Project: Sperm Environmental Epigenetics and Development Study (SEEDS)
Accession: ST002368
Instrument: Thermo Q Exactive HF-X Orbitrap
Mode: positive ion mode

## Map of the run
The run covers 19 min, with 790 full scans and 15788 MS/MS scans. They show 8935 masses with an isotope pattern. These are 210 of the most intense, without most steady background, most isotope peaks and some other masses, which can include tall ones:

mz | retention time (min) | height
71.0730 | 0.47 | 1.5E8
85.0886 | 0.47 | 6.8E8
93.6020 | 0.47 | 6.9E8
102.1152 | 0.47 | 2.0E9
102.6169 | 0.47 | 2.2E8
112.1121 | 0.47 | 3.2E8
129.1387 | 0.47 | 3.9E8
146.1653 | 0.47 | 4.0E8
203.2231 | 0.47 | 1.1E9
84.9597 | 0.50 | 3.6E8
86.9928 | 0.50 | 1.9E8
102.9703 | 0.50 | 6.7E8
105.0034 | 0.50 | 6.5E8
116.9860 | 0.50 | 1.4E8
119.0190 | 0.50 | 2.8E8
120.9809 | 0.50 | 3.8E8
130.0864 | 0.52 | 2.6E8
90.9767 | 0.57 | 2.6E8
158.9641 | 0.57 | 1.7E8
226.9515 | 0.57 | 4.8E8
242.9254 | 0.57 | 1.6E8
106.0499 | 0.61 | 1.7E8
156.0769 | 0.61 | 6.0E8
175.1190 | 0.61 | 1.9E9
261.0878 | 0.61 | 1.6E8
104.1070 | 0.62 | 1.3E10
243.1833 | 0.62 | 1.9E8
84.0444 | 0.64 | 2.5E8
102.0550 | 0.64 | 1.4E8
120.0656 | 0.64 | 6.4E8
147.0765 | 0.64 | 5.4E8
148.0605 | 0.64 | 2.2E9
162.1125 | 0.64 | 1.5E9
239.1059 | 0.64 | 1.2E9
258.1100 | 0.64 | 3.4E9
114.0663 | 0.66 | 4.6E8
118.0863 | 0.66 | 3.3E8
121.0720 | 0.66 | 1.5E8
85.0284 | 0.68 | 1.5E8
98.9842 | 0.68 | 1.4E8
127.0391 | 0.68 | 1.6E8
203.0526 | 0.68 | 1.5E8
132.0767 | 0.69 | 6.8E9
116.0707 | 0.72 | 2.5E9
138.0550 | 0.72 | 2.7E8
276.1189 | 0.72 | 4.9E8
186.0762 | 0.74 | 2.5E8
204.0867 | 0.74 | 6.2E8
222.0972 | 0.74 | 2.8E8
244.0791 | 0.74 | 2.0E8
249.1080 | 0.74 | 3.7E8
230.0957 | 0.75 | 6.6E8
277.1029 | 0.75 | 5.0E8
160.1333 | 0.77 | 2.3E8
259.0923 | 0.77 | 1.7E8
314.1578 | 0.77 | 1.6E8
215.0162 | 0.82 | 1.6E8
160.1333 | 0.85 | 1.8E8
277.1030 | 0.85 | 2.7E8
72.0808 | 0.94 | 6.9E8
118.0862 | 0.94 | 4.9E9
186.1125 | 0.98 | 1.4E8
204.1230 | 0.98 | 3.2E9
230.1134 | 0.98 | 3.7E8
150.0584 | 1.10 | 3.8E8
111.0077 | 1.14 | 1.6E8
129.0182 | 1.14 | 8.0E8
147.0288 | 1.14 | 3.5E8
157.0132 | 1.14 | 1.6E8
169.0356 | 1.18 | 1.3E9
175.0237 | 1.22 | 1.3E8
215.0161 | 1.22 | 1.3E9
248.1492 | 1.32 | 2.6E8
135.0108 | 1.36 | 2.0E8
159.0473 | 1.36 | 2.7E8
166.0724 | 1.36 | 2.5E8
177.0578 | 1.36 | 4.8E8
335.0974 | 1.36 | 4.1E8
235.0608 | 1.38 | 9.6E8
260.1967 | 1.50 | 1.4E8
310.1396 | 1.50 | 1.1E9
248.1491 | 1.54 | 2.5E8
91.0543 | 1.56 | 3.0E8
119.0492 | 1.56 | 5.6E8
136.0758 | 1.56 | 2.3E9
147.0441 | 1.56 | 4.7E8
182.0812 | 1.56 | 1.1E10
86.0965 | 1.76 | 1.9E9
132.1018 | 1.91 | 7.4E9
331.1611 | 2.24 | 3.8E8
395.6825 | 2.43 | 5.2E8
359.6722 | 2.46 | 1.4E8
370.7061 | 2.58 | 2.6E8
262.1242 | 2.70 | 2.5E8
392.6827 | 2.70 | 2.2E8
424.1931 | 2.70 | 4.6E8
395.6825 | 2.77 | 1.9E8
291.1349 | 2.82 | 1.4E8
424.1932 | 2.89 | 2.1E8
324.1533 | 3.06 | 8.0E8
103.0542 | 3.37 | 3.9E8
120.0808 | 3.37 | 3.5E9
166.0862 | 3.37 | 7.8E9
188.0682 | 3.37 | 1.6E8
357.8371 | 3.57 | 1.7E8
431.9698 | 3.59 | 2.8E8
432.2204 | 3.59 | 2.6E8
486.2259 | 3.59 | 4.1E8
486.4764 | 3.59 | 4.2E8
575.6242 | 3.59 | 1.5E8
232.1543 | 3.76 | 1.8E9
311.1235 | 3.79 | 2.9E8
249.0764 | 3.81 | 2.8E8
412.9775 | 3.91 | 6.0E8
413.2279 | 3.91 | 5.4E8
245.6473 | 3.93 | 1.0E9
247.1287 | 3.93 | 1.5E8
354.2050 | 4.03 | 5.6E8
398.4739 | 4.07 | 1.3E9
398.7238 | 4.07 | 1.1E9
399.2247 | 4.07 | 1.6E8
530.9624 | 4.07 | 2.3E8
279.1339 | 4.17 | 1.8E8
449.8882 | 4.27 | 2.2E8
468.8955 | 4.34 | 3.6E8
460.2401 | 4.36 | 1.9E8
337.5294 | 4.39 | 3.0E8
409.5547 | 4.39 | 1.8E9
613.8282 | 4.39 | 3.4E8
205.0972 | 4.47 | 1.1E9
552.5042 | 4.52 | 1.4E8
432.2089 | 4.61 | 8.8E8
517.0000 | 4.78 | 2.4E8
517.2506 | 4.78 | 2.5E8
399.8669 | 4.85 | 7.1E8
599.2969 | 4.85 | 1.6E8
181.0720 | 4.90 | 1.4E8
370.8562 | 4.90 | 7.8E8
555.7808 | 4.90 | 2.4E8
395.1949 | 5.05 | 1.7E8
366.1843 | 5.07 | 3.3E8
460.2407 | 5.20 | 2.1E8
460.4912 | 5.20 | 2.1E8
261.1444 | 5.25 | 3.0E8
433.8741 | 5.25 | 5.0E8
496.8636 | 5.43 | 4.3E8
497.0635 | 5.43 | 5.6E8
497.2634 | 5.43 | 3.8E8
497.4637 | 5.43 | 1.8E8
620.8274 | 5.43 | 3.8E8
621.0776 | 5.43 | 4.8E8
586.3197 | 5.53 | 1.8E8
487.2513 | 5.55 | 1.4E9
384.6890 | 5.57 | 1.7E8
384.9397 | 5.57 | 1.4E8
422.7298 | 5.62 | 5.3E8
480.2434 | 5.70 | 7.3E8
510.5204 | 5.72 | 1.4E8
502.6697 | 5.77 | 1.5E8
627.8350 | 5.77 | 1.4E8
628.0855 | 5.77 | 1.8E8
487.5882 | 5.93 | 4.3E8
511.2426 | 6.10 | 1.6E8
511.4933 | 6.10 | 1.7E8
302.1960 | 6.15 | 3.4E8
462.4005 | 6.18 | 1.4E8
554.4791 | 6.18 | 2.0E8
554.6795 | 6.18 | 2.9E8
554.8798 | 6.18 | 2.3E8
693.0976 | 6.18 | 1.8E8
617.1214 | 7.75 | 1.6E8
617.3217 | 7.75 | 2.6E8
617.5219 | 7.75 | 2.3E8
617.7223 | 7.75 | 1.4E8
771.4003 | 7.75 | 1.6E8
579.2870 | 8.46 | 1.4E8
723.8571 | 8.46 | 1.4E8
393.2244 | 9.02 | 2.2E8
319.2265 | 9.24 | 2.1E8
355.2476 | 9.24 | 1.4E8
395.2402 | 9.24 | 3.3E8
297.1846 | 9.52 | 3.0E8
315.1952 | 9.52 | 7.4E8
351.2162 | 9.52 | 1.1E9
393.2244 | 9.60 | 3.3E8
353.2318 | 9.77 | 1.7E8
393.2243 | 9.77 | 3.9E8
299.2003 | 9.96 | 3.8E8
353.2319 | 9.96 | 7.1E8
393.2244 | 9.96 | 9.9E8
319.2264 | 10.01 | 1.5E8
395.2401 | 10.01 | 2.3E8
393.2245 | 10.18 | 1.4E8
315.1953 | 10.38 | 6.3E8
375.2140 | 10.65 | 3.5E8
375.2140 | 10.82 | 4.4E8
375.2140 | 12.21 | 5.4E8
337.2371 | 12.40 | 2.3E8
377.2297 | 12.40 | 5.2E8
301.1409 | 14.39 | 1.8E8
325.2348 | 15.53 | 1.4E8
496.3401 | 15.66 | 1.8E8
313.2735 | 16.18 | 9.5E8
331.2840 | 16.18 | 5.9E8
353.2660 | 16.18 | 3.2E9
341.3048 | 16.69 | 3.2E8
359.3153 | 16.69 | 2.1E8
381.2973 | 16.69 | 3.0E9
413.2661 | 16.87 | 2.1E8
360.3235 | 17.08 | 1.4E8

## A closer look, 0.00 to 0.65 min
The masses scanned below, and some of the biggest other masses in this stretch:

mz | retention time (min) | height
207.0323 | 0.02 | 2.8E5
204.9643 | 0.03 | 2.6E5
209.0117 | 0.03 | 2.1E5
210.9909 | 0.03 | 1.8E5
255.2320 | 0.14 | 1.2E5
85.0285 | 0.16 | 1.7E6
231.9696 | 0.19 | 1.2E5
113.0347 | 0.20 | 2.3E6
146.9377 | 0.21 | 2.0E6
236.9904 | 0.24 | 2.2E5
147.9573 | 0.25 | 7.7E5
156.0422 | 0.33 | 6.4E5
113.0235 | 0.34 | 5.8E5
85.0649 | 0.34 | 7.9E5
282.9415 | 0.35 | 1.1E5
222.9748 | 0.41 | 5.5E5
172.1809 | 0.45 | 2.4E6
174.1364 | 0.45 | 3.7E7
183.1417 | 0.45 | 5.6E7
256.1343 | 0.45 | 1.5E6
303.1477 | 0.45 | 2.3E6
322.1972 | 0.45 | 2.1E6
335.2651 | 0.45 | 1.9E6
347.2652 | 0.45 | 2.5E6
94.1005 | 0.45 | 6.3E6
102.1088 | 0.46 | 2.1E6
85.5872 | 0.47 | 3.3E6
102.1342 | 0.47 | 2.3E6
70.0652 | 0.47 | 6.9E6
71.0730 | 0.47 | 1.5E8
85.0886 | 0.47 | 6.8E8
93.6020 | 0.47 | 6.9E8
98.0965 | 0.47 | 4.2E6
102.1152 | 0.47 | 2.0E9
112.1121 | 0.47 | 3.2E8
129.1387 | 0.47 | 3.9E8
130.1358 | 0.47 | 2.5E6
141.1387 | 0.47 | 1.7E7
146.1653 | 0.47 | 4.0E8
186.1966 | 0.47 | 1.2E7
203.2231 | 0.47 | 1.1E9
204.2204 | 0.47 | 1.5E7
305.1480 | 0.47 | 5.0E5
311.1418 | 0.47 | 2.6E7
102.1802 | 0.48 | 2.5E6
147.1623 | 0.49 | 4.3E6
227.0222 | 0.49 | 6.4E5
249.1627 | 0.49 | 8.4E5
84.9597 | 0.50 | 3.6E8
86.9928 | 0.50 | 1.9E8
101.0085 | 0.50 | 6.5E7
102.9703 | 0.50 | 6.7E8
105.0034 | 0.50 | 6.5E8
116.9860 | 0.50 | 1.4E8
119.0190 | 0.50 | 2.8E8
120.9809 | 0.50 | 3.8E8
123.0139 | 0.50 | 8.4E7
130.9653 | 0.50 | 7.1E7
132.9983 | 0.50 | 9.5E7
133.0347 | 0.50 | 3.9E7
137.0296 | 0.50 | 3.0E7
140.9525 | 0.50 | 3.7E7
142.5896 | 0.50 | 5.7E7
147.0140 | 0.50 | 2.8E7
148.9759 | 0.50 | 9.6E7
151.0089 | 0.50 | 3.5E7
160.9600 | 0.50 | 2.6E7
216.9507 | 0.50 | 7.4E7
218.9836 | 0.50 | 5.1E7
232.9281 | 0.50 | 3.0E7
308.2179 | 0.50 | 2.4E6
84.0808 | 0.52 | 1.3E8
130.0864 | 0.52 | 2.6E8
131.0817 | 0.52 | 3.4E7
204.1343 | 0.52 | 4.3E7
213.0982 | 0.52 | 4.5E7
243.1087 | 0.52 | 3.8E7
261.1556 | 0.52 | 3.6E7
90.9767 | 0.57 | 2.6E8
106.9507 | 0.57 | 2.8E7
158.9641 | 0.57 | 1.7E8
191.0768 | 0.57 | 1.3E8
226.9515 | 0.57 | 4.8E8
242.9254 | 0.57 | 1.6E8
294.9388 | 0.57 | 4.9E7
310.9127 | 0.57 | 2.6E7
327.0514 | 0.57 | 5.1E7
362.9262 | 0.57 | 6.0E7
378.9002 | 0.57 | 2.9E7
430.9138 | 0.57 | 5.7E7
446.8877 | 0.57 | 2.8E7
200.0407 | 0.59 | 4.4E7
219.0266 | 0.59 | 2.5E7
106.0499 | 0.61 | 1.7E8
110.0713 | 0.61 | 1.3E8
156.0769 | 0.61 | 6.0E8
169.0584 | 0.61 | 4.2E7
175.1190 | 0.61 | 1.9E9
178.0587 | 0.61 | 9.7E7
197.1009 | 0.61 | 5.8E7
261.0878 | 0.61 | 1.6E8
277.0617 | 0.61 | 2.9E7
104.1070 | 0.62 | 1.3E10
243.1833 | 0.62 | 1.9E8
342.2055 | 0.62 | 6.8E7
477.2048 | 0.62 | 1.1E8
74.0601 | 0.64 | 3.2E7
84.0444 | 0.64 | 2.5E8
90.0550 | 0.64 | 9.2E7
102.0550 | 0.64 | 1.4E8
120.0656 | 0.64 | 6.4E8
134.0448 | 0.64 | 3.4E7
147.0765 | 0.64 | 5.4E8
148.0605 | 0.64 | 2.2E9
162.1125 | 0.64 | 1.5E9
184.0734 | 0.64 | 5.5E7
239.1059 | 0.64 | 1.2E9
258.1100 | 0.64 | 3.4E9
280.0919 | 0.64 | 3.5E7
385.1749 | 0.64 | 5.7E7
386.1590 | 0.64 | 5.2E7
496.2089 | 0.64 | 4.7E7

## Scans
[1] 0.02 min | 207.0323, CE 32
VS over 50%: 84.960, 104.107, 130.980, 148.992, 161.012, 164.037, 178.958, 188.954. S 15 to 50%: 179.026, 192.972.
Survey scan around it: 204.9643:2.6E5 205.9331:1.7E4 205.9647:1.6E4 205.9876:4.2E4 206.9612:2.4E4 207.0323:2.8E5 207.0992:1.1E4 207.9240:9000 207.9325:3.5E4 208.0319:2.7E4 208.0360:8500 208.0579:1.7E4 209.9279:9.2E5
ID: Reads as inorganic or metal-containing ion.

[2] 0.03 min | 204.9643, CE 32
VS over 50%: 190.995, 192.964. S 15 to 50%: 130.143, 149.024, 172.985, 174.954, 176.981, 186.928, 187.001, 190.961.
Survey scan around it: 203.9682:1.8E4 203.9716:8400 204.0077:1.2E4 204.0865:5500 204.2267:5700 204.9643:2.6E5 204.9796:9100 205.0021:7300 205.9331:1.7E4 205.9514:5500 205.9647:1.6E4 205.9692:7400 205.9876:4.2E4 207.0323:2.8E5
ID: Neutral losses: CH2O to 174.954.

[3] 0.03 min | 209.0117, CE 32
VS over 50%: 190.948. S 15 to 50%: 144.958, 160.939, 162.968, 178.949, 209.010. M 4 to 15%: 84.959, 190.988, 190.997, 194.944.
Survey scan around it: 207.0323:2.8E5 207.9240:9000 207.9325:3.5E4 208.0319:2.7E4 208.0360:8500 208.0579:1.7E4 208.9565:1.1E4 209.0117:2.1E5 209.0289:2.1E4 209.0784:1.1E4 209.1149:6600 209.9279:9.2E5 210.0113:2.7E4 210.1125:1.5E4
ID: Reads as inorganic or metal-containing ion.

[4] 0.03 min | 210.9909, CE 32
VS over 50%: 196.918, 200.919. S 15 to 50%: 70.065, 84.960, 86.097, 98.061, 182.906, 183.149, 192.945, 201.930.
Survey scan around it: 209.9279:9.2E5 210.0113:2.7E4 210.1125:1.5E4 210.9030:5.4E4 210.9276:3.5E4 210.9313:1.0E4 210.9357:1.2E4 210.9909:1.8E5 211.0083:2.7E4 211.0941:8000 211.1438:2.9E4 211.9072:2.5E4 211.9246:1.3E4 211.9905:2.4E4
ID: Reads as inorganic or metal-containing ion. The spectrum may be mixed.

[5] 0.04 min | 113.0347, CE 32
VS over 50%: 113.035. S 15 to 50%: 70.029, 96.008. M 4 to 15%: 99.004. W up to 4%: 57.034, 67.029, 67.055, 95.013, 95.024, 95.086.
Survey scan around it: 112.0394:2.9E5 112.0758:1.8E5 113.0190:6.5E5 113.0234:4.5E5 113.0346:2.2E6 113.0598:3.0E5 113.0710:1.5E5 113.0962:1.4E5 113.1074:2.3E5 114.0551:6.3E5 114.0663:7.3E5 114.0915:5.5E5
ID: Tentatively Uracil, O=c1cc[nH]c(=O)[nH]1 (C4H4N2O2, [M+H]+).
Candidates for C4H4N2O2 [M+H]+, with the chance of each: Uracil, O=c1cc[nH]c(=O)[nH]1: 0.67; other: 0.33
Peak formulas, by exact mass: 57.034 C3H5O+ loss of CN2O; 67.029 C3H3N2+ loss of CH2O2; 70.029 C3H4NO+ loss of HNCO; 95.024 C4H3N2O+ loss of H2O; 96.008 C4H2NO2+ loss of NH3; 113.035 C4H5N2O2+ (precursor)

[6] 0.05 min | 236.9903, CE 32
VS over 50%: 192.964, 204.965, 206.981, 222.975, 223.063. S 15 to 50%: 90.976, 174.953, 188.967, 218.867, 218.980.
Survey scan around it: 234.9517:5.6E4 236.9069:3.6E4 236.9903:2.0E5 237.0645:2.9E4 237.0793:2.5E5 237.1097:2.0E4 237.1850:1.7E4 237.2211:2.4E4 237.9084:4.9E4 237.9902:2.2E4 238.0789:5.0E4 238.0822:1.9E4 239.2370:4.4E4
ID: Reads as inorganic or metal-containing ion. The spectrum may be mixed.

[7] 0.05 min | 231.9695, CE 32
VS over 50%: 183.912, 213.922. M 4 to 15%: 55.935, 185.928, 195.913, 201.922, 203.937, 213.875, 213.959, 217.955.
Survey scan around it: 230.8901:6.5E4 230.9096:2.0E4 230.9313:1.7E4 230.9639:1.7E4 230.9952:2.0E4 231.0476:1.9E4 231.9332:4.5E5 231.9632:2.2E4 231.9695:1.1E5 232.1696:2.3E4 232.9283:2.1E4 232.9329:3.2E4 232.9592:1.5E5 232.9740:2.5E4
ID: Reads as inorganic or metal-containing ion. The spectrum may be mixed.

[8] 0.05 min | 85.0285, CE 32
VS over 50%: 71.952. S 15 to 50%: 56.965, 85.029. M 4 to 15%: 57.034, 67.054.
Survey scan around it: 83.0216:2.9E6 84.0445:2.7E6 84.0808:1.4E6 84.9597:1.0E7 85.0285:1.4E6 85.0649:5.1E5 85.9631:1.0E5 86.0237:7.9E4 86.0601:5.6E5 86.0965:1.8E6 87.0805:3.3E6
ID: Composition C4H5O2+; not identified further. Another ion of the same compound would help confirm this. The spectrum may be mixed.

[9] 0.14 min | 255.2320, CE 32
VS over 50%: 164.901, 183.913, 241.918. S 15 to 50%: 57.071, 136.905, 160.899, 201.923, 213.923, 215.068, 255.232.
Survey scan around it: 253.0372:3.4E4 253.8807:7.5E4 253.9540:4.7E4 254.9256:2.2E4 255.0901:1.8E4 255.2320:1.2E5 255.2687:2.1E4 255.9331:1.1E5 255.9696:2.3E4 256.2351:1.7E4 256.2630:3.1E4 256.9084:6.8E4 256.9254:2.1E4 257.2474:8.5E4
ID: Tentative composition C16H31O2+. The call may need more than this one scan. Some main peaks are unassigned, so the spectrum may be mixed. The spectrum may be mixed.

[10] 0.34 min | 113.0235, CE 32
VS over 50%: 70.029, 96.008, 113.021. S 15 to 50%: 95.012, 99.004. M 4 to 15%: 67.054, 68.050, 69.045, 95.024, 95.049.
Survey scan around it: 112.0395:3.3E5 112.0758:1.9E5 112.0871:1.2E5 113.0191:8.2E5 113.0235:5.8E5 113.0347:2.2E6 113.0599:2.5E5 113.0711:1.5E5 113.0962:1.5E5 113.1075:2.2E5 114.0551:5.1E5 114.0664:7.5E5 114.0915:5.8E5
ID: Tentative composition C5H5O3+. The spectrum may be mixed.

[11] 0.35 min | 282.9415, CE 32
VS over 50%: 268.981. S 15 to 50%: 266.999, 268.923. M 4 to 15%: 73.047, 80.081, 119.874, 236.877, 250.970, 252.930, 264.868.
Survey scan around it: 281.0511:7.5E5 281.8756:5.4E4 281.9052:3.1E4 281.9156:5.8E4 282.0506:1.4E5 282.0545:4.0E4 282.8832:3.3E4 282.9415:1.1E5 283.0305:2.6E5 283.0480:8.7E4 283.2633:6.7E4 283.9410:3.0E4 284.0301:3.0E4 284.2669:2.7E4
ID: Reads as inorganic or metal-containing ion. The spectrum may be mixed.

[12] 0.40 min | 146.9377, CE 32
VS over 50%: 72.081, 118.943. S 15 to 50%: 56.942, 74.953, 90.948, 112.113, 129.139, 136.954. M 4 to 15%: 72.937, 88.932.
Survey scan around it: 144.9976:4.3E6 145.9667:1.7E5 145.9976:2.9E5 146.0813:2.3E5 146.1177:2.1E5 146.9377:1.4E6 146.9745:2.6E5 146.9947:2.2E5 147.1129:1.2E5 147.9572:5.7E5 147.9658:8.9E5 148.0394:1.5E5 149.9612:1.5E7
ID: Reads as inorganic or metal-containing ion.

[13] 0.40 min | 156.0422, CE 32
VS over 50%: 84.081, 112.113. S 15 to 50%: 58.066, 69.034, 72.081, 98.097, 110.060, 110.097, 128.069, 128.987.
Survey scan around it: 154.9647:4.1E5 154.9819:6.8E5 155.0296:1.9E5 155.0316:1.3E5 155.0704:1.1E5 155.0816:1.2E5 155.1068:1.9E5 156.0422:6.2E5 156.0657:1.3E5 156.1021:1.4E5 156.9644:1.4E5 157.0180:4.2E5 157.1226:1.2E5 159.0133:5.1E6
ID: Tentative composition C5H11KNO2+. The call may need more than this one scan. Some main peaks are unassigned, so the spectrum may be mixed.

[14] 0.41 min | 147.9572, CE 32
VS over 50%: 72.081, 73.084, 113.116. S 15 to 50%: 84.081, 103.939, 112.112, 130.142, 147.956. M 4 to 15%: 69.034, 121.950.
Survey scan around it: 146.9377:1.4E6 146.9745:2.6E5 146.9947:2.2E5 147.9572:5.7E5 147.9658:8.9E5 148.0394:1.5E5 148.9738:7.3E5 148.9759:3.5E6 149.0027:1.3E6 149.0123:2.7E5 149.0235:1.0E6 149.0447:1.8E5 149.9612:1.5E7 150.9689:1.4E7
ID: Reads as inorganic or metal-containing ion. A better scan would help confirm this. The spectrum may be mixed.

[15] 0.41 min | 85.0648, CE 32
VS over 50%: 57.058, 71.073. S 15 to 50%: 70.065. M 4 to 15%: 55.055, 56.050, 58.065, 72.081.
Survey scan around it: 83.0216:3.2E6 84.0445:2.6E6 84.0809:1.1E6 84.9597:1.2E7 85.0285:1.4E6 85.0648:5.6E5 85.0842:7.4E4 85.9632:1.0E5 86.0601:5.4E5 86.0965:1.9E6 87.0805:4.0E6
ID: Low-mass fragments fit 56.050 C3H6N+, 55.055 C4H7+. The spectrum may be mixed.

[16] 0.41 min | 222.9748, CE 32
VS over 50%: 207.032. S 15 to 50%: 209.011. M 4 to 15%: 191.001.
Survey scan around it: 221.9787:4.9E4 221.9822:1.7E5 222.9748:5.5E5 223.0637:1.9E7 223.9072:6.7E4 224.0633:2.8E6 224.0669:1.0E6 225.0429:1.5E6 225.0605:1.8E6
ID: Reads as siloxane background ion. The spectrum may be mixed.

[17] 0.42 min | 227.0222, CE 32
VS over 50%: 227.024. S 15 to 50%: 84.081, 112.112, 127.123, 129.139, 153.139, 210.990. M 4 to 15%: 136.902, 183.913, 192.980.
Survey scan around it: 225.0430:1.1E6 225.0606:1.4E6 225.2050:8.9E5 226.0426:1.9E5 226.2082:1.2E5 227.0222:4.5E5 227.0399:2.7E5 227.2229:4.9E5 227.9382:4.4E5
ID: Reads as inorganic or metal-containing ion. A better scan would help confirm this. The spectrum may be mixed.

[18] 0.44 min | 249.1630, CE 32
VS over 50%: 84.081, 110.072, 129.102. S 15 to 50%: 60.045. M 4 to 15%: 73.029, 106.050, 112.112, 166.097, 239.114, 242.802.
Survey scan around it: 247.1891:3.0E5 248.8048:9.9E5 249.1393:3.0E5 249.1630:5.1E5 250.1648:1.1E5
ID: Low-mass fragments fit 129.102 C6H13N2O+, 112.112 C7H14N+, 84.081 C5H10N+, 73.029 C3H5O2+, 60.045 C2H6NO+. Possible markers: 84.081 (lysine or pipecolate immonium). The spectrum may be mixed.

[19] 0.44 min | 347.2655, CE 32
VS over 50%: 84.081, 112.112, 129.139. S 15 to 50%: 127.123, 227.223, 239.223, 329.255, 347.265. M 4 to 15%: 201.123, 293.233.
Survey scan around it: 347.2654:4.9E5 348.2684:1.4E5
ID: Composition C16H35N4O4+; not identified further.
Candidates for C16H34N4O4 [M+H]+, with the chance of each: OCC(O)C(O)C(O)C1=NCCCNCCCCNCCCNC1 (in silico): 0.15; other: 0.85
Peak formulas, by exact mass: 84.081 C5H10N+; 112.112 C7H14N+; 127.123 C7H15N2+; 129.139 C7H17N2+; 201.123 C9H17N2O3+; 227.223 C12H27N4+; 239.223 C13H27N4+; 293.233 C16H29N4O+ loss of 3 H2O; 329.255 C16H33N4O3+ loss of H2O; 347.265 C16H35N4O4+ (precursor)

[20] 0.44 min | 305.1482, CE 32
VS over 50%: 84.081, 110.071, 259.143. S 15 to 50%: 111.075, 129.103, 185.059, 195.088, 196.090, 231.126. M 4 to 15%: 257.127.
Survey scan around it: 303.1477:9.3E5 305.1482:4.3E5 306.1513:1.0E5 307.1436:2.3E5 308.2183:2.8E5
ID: Neutral losses: CH2O2 to 259.143. Low-mass fragments fit 129.103 C6H13N2O+, 110.071 C5H8N3+, 84.081 C5H10N+. Possible markers: 110.071 (histidine immonium), 84.081 (lysine or pipecolate immonium).

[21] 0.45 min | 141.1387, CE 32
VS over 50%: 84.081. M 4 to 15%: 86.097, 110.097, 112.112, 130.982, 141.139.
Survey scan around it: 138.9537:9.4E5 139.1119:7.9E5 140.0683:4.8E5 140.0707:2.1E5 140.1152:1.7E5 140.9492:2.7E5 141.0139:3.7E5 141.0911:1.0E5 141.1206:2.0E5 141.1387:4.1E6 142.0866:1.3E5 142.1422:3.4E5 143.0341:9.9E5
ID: C8H17N2+; most likely C8H16N2 as [M+H]+. No structure assigned.
Peak formulas, by exact mass: 84.081 C5H10N+ loss of C3H7N; 86.097 C5H12N+ loss of C3H5N; 110.097 C7H12N+ loss of CH5N; 112.112 C7H14N+ loss of CH3N; 141.139 C8H17N2+ (precursor)

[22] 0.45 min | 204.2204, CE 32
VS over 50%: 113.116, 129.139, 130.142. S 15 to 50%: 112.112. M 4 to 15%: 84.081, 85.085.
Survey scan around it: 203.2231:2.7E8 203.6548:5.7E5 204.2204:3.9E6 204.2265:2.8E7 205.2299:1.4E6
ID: Low-mass fragments fit 129.139 C7H17N2+. The spectrum may be mixed.

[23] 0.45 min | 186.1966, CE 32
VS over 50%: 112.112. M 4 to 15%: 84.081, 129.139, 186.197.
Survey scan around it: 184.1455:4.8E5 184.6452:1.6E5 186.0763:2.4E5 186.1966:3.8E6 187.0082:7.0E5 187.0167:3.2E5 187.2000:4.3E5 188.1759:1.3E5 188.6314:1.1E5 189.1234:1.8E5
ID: C10H24N3+; most likely C10H23N3 as [M+H]+. No structure assigned.
Peak formulas, by exact mass: 84.081 C5H10N+; 112.112 C7H14N+ loss of C3H10N2; 129.139 C7H17N2+ loss of C3H7N; 186.197 C10H24N3+ (precursor)

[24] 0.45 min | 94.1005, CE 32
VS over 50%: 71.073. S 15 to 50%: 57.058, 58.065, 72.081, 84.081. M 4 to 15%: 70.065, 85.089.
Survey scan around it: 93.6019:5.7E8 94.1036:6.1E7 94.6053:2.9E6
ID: No annotation. The spectrum may be mixed.

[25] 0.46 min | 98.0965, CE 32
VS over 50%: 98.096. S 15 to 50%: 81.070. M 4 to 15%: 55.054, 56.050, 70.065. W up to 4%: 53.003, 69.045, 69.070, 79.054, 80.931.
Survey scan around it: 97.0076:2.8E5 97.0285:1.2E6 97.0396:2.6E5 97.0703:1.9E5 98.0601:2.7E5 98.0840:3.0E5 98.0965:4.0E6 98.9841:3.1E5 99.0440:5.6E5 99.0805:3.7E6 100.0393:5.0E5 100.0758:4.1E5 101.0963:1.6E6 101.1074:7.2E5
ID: Composition C6H12N+; not identified further. May be an in-source fragment.
Peak formulas, by exact mass: 55.054 C4H7+ loss of C2H5N; 56.050 C3H6N+ loss of C3H6; 69.070 C5H9+ loss of CH3N; 70.065 C4H8N+ loss of C2H4; 81.070 C6H9+ loss of NH3; 98.096 C6H12N+ (precursor)

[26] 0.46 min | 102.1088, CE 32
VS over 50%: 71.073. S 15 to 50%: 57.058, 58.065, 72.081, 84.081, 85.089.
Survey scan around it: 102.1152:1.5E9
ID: Unknown. The spectrum may be mixed.

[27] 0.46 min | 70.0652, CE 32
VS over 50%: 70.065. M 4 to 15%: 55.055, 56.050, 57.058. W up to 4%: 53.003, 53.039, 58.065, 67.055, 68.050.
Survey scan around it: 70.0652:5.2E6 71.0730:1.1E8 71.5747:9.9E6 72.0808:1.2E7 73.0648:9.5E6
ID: Elutes with scan 25, whose fragments include this mass, so it may be a piece broken off in the ion source. Going by this scan only: Tentative composition C4H8N+.
Peak formulas, by exact mass: 53.039 C4H5+ loss of NH3; 56.050 C3H6N+ loss of CH2; 70.065 C4H8N+ (precursor)

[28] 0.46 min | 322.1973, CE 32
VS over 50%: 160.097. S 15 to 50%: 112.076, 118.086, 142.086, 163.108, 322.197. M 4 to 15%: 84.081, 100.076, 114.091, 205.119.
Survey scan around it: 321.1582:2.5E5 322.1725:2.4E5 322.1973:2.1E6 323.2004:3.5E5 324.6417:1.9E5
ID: C13H28N3O6+; most likely C13H27N3O6 as [M+H]+. No structure assigned. Class: Organooxygen compounds.
Candidates for C13H27N3O6 [M+H]+, with the chance of each: Garamine, CNC1C(O)C(OC2C(N)CC(N)C(O)C2O)OCC1(C)O: 0.48; other: 0.52
Peak formulas, by exact mass: 84.081 C5H10N+; 100.076 C5H10NO+; 112.076 C6H10NO+; 114.091 C6H12NO+; 118.086 C5H12NO2+; 142.086 C7H12NO2+; 160.097 C7H14NO3+; 163.108 C6H15N2O3+; 205.119 C8H17N2O4+; 322.197 C13H28N3O6+ (precursor)

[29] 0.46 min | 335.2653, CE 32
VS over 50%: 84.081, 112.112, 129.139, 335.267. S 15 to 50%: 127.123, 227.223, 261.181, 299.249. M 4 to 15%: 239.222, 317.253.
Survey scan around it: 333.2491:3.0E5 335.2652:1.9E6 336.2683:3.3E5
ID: C15H35N4O4+; most likely C15H34N4O4 as [M+H]+. No structure assigned.
Candidates for C15H34N4O4 [M+H]+, with the chance of each: NCCCNCCCCNCCCNC1OCC(O)C(O)C1O (in silico): 0.06; NCCCNCCCCNCCCNC1OC(CO)C(O)C1O (in silico): 0.06; other: 0.88
Peak formulas, by exact mass: 84.081 C5H10N+; 112.112 C7H14N+; 127.123 C7H15N2+; 129.139 C7H17N2+; 227.223 C12H27N4+; 239.222 C13H27N4+; 261.181 C12H25N2O4+ loss of C3H10N2; 335.267 C15H35N4O4+ (precursor)

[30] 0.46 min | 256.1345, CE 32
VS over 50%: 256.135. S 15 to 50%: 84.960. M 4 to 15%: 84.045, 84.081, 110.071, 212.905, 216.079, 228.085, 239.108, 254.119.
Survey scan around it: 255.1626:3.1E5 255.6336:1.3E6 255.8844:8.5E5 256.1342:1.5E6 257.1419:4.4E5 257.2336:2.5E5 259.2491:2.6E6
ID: Likely iron adduct ion: FeC10H24N4+. The spectrum may be mixed.

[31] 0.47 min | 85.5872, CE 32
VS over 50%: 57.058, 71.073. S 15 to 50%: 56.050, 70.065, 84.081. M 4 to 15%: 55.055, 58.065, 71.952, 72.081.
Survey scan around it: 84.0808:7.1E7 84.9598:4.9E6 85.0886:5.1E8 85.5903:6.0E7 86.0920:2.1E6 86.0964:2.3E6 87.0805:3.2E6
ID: No annotation. The spectrum may be mixed.

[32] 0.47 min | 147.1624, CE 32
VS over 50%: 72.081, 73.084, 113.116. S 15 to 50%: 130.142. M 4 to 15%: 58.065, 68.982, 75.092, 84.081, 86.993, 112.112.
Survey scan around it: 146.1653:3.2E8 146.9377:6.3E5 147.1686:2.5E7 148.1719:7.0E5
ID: Low-mass fragments fit 75.092 C3H11N2+, 72.081 C4H10N+, 58.065 C3H8N+. The spectrum may be mixed.

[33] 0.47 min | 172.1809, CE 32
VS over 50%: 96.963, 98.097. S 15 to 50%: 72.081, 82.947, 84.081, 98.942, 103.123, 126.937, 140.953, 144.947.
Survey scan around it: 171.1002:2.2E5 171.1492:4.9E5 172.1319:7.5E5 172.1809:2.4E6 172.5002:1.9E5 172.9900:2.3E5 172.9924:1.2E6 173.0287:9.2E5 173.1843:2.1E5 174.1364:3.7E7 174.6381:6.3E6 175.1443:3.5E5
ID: C9H22N3+; most likely C9H21N3 as [M+H]+. No structure assigned.
Candidates for C9H21N3 [M+H]+, with the chance of each: 1,5,9-Triazacyclododecane, C1CNCCCNCCCNC1: 0.32; 1,4,8-triazacyclododecane, C1CCNCCNCCCNC1: 0.06; 8-methyl-1,4,8-triazacycloundecane, CN1CCCNCCNCCC1: 0.04; other: 0.58
Peak formulas, by exact mass: 72.081 C4H10N+; 84.081 C5H10N+ loss of C4H12N2; 98.097 C6H12N+ loss of C3H10N2; 103.123 C5H15N2+ loss of C4H7N

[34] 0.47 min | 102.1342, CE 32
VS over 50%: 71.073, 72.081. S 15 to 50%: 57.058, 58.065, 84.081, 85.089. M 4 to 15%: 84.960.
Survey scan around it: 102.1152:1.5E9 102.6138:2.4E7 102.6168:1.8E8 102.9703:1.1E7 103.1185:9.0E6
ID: Unknown. The spectrum may be mixed.

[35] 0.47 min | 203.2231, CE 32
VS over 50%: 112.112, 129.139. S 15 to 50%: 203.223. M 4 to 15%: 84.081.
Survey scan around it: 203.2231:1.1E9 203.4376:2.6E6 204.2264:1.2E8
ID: Comes out with scan 23, and together they fit one molecule, C10H23N3, as [M+H]+ there and [M+NH4]+ here. The ion is then C10H27N4+.
Peak formulas, by exact mass: 84.081 C5H10N+; 129.139 C7H17N2+ loss of C3H10N2; 203.223 C10H27N4+ (precursor)

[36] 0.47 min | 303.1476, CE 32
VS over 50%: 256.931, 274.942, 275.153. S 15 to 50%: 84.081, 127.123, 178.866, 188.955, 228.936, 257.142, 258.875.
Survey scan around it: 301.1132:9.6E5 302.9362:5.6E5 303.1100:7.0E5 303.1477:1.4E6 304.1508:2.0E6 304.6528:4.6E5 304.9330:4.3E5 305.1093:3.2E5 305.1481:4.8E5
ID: Neutral losses: CO to 275.153, CH2O2 to 257.142. Low-mass fragments fit 127.123 C7H15N2+, 84.081 C5H10N+. Possible markers: 84.081 (lysine or pipecolate immonium).

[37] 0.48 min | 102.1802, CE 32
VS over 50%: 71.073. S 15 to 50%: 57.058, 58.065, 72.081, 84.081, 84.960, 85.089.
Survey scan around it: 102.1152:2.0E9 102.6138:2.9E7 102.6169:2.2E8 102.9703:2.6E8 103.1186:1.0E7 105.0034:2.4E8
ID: Not annotated. The spectrum may be mixed.

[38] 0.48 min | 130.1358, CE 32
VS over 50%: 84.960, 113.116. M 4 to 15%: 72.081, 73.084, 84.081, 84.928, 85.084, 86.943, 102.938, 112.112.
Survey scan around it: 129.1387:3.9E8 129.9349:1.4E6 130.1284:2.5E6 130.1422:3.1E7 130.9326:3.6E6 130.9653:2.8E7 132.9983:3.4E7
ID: Low-mass fragments fit 84.081 C5H10N+, 72.081 C4H10N+. The spectrum may be mixed.

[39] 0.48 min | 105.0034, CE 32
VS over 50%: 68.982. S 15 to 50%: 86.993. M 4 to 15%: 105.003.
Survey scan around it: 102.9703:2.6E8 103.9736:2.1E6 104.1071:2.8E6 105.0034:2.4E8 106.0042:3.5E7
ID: Neutral losses: H2O to 86.993, 2 H2O to 68.982.

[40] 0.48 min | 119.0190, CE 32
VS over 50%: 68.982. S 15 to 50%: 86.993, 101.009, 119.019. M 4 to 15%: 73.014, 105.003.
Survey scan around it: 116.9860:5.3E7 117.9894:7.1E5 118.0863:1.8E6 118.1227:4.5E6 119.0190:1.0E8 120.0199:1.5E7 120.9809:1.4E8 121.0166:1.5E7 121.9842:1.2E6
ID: Likely magnesium adduct ion: MgC2H7O4+.

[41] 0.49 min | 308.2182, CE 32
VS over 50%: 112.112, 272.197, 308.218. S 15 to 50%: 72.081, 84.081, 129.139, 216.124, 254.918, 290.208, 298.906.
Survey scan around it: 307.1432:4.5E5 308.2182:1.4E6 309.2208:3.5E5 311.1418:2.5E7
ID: C13H30N3O5+; most likely C13H29N3O5 as [M+H]+. No structure assigned. Class: Organooxygen compounds.
Peak formulas, by exact mass: 72.081 C4H10N+; 84.081 C5H10N+; 112.112 C7H14N+; 129.139 C7H17N2+; 216.124 C10H18NO4+; 272.197 C13H26N3O3+ loss of 2 H2O; 290.208 C13H28N3O4+ loss of H2O; 308.218 C13H30N3O5+ (precursor)

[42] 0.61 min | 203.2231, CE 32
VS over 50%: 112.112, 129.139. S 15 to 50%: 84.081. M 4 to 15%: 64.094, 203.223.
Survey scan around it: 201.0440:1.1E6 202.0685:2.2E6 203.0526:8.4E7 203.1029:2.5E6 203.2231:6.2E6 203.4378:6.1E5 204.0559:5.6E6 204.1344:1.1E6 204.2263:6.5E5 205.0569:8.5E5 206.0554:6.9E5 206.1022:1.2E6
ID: Appears at about the same time as scan 23, and together they fit one molecule, C10H23N3, as [M+H]+ there and [M+NH4]+ here. That would make the ion C10H27N4+.
Peak formulas, by exact mass: 84.081 C5H10N+; 129.139 C7H17N2+ loss of C3H10N2; 203.223 C10H27N4+ (precursor)

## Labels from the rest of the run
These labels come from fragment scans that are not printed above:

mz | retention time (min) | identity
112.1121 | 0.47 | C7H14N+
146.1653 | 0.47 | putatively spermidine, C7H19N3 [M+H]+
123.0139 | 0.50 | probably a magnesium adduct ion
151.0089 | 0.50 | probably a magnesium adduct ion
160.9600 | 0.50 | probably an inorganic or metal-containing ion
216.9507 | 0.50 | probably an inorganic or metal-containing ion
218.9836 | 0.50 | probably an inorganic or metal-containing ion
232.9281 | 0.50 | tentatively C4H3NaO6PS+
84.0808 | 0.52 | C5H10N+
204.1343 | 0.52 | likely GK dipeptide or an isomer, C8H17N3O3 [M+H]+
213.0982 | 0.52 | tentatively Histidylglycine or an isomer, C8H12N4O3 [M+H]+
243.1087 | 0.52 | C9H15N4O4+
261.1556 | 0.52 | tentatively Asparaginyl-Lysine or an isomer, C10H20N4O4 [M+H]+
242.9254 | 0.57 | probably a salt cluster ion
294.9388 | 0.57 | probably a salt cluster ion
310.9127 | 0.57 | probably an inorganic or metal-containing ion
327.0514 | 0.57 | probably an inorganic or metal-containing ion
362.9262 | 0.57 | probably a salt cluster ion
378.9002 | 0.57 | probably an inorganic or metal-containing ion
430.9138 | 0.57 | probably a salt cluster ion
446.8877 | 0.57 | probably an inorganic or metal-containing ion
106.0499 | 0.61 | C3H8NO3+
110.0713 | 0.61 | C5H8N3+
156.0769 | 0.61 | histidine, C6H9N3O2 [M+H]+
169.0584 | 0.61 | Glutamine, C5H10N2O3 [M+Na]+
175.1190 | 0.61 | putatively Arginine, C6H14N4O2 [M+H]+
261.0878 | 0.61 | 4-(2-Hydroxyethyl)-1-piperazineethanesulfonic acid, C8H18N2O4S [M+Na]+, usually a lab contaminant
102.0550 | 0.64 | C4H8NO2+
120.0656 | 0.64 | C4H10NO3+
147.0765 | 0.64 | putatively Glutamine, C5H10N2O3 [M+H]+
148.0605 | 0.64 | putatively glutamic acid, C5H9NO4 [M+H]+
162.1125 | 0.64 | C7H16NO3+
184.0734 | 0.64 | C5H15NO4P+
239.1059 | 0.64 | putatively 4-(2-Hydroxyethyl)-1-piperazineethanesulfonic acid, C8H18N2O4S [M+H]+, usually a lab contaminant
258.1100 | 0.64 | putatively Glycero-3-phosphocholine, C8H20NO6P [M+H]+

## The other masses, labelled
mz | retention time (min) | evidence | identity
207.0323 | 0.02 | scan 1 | probably an inorganic or metal-containing ion
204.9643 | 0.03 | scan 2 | no label
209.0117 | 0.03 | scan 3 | probably an inorganic or metal-containing ion
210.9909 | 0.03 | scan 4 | probably an inorganic or metal-containing ion
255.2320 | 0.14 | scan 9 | tentatively C16H31O2+ (the spectrum may be mixed)
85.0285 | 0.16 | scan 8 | probably C4H5O2+ (the spectrum may be mixed)
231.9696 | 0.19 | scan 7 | probably an inorganic or metal-containing ion
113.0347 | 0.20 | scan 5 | tentatively Uracil, C4H4N2O2 [M+H]+
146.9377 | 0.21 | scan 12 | probably an inorganic or metal-containing ion
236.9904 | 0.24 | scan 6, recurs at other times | probably an inorganic or metal-containing ion (perhaps background, or a peak's tail)
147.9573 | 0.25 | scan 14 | probably an inorganic or metal-containing ion
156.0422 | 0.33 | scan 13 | tentatively C5H11KNO2+ (the spectrum may be mixed)
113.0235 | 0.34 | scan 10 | tentatively C5H5O3+ (the spectrum may be mixed)
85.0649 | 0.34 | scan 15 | no label
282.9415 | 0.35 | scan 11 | probably an inorganic or metal-containing ion
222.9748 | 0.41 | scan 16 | probably a siloxane background ion
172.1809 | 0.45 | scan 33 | probably C9H21N3 [M+H]+
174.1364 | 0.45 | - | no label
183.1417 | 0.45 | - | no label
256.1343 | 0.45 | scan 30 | probably an iron adduct ion
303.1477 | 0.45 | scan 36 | no label
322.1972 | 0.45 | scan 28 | probably C13H27N3O6 [M+H]+
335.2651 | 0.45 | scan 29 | probably C15H34N4O4 [M+H]+
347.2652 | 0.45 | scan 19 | C16H35N4O4+
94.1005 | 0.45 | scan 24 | no label
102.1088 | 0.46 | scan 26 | no label
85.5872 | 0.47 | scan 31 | no label
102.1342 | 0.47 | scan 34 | no label
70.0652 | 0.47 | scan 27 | tentatively C4H8N+
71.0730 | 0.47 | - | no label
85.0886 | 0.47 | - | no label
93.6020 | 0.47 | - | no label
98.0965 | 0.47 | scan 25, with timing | C6H12N+, probably an in-source fragment of the molecule that gives 172.1809 (C9H21N3)
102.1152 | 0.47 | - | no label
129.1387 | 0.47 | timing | probably [M+H-NH3]+ of the molecule that gives 146.1653 (putatively spermidine)
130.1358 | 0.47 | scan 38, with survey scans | probably an isotope peak of 129.1387
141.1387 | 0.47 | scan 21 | probably C8H16N2 [M+H]+
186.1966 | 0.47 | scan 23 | probably C10H23N3 [M+H]+
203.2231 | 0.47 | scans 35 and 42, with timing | probably [M+NH4]+ of the molecule that gives 186.1966 (C10H23N3)
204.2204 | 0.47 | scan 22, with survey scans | probably an isotope peak of 203.2231
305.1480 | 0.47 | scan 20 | no label
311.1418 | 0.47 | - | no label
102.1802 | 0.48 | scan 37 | no label
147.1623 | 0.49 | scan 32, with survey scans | probably an isotope peak of 146.1653
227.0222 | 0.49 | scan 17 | probably an inorganic or metal-containing ion
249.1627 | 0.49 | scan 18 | no label
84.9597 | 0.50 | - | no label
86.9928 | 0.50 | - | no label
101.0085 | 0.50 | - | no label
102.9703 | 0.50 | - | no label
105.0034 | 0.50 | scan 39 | no label
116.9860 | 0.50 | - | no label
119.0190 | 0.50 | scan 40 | probably a magnesium adduct ion
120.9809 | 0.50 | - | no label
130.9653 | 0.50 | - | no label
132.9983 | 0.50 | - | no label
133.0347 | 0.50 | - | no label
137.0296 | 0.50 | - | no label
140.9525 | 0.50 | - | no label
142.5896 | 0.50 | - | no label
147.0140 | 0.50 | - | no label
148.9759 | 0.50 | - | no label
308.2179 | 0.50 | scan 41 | probably C13H29N3O5 [M+H]+
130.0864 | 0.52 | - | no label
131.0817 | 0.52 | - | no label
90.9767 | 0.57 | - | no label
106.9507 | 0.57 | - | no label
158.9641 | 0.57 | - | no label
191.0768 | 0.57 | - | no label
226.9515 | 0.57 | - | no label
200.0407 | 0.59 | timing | probably [M+2Na-H]+ of the molecule that gives 156.0769 (histidine)
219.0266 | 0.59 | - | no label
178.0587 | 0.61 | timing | probably [M+Na]+ of the molecule that gives 156.0769 (histidine)
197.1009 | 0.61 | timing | probably [M+Na]+ of the molecule that gives 175.1190 (putatively Arginine)
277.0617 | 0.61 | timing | probably [M+K]+ of the molecule that gives 261.0878 (C8H18N2O4S), usually a lab contaminant
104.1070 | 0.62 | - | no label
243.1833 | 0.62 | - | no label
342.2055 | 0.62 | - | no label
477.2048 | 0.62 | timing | probably [2M+H]+ of the molecule that gives 239.1059 (C8H18N2O4S), usually a lab contaminant
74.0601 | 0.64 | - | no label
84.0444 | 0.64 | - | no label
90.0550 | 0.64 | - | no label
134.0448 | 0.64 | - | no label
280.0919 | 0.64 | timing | probably [M+Na]+ of the molecule that gives 258.1100 (putatively Glycero-3-phosphocholine)
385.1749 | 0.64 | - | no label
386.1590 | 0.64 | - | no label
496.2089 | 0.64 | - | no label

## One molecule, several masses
- At 0.45 min, 2 masses probably come from one molecule, C9H21N3: 172.1809 [M+H]+ and 98.0965 fragment.
- At 0.47 min, 2 masses probably come from one molecule, putatively spermidine (C7H19N3): 146.1653 [M+H]+ and 129.1387 [M+H-NH3]+.
- At 0.47 min, 2 masses probably come from one molecule, C10H23N3: 186.1966 [M+H]+ and 203.2231 [M+NH4]+.
- At 0.61 min, 2 masses probably come from one molecule, putatively Arginine (C6H14N4O2): 175.1190 [M+H]+ and 197.1009 [M+Na]+.
- At 0.61 min, 3 masses probably come from one molecule, histidine (C6H9N3O2): 156.0769 [M+H]+, 178.0587 [M+Na]+ and 200.0407 [M+2Na-H]+.
- At 0.61 min, 2 masses probably come from one molecule, 4-(2-Hydroxyethyl)-1-piperazineethanesulfonic acid (C8H18N2O4S), usually a lab contaminant: 261.0878 [M+Na]+ and 277.0617 [M+K]+.
- At 0.64 min, 2 masses probably come from one molecule, putatively Glycero-3-phosphocholine (C8H20NO6P): 258.1100 [M+H]+ and 280.0919 [M+Na]+.
- At 0.64 min, 2 masses probably come from one molecule, putatively 4-(2-Hydroxyethyl)-1-piperazineethanesulfonic acid (C8H18N2O4S), usually a lab contaminant: 239.1059 [M+H]+ and 477.2048 [2M+H]+.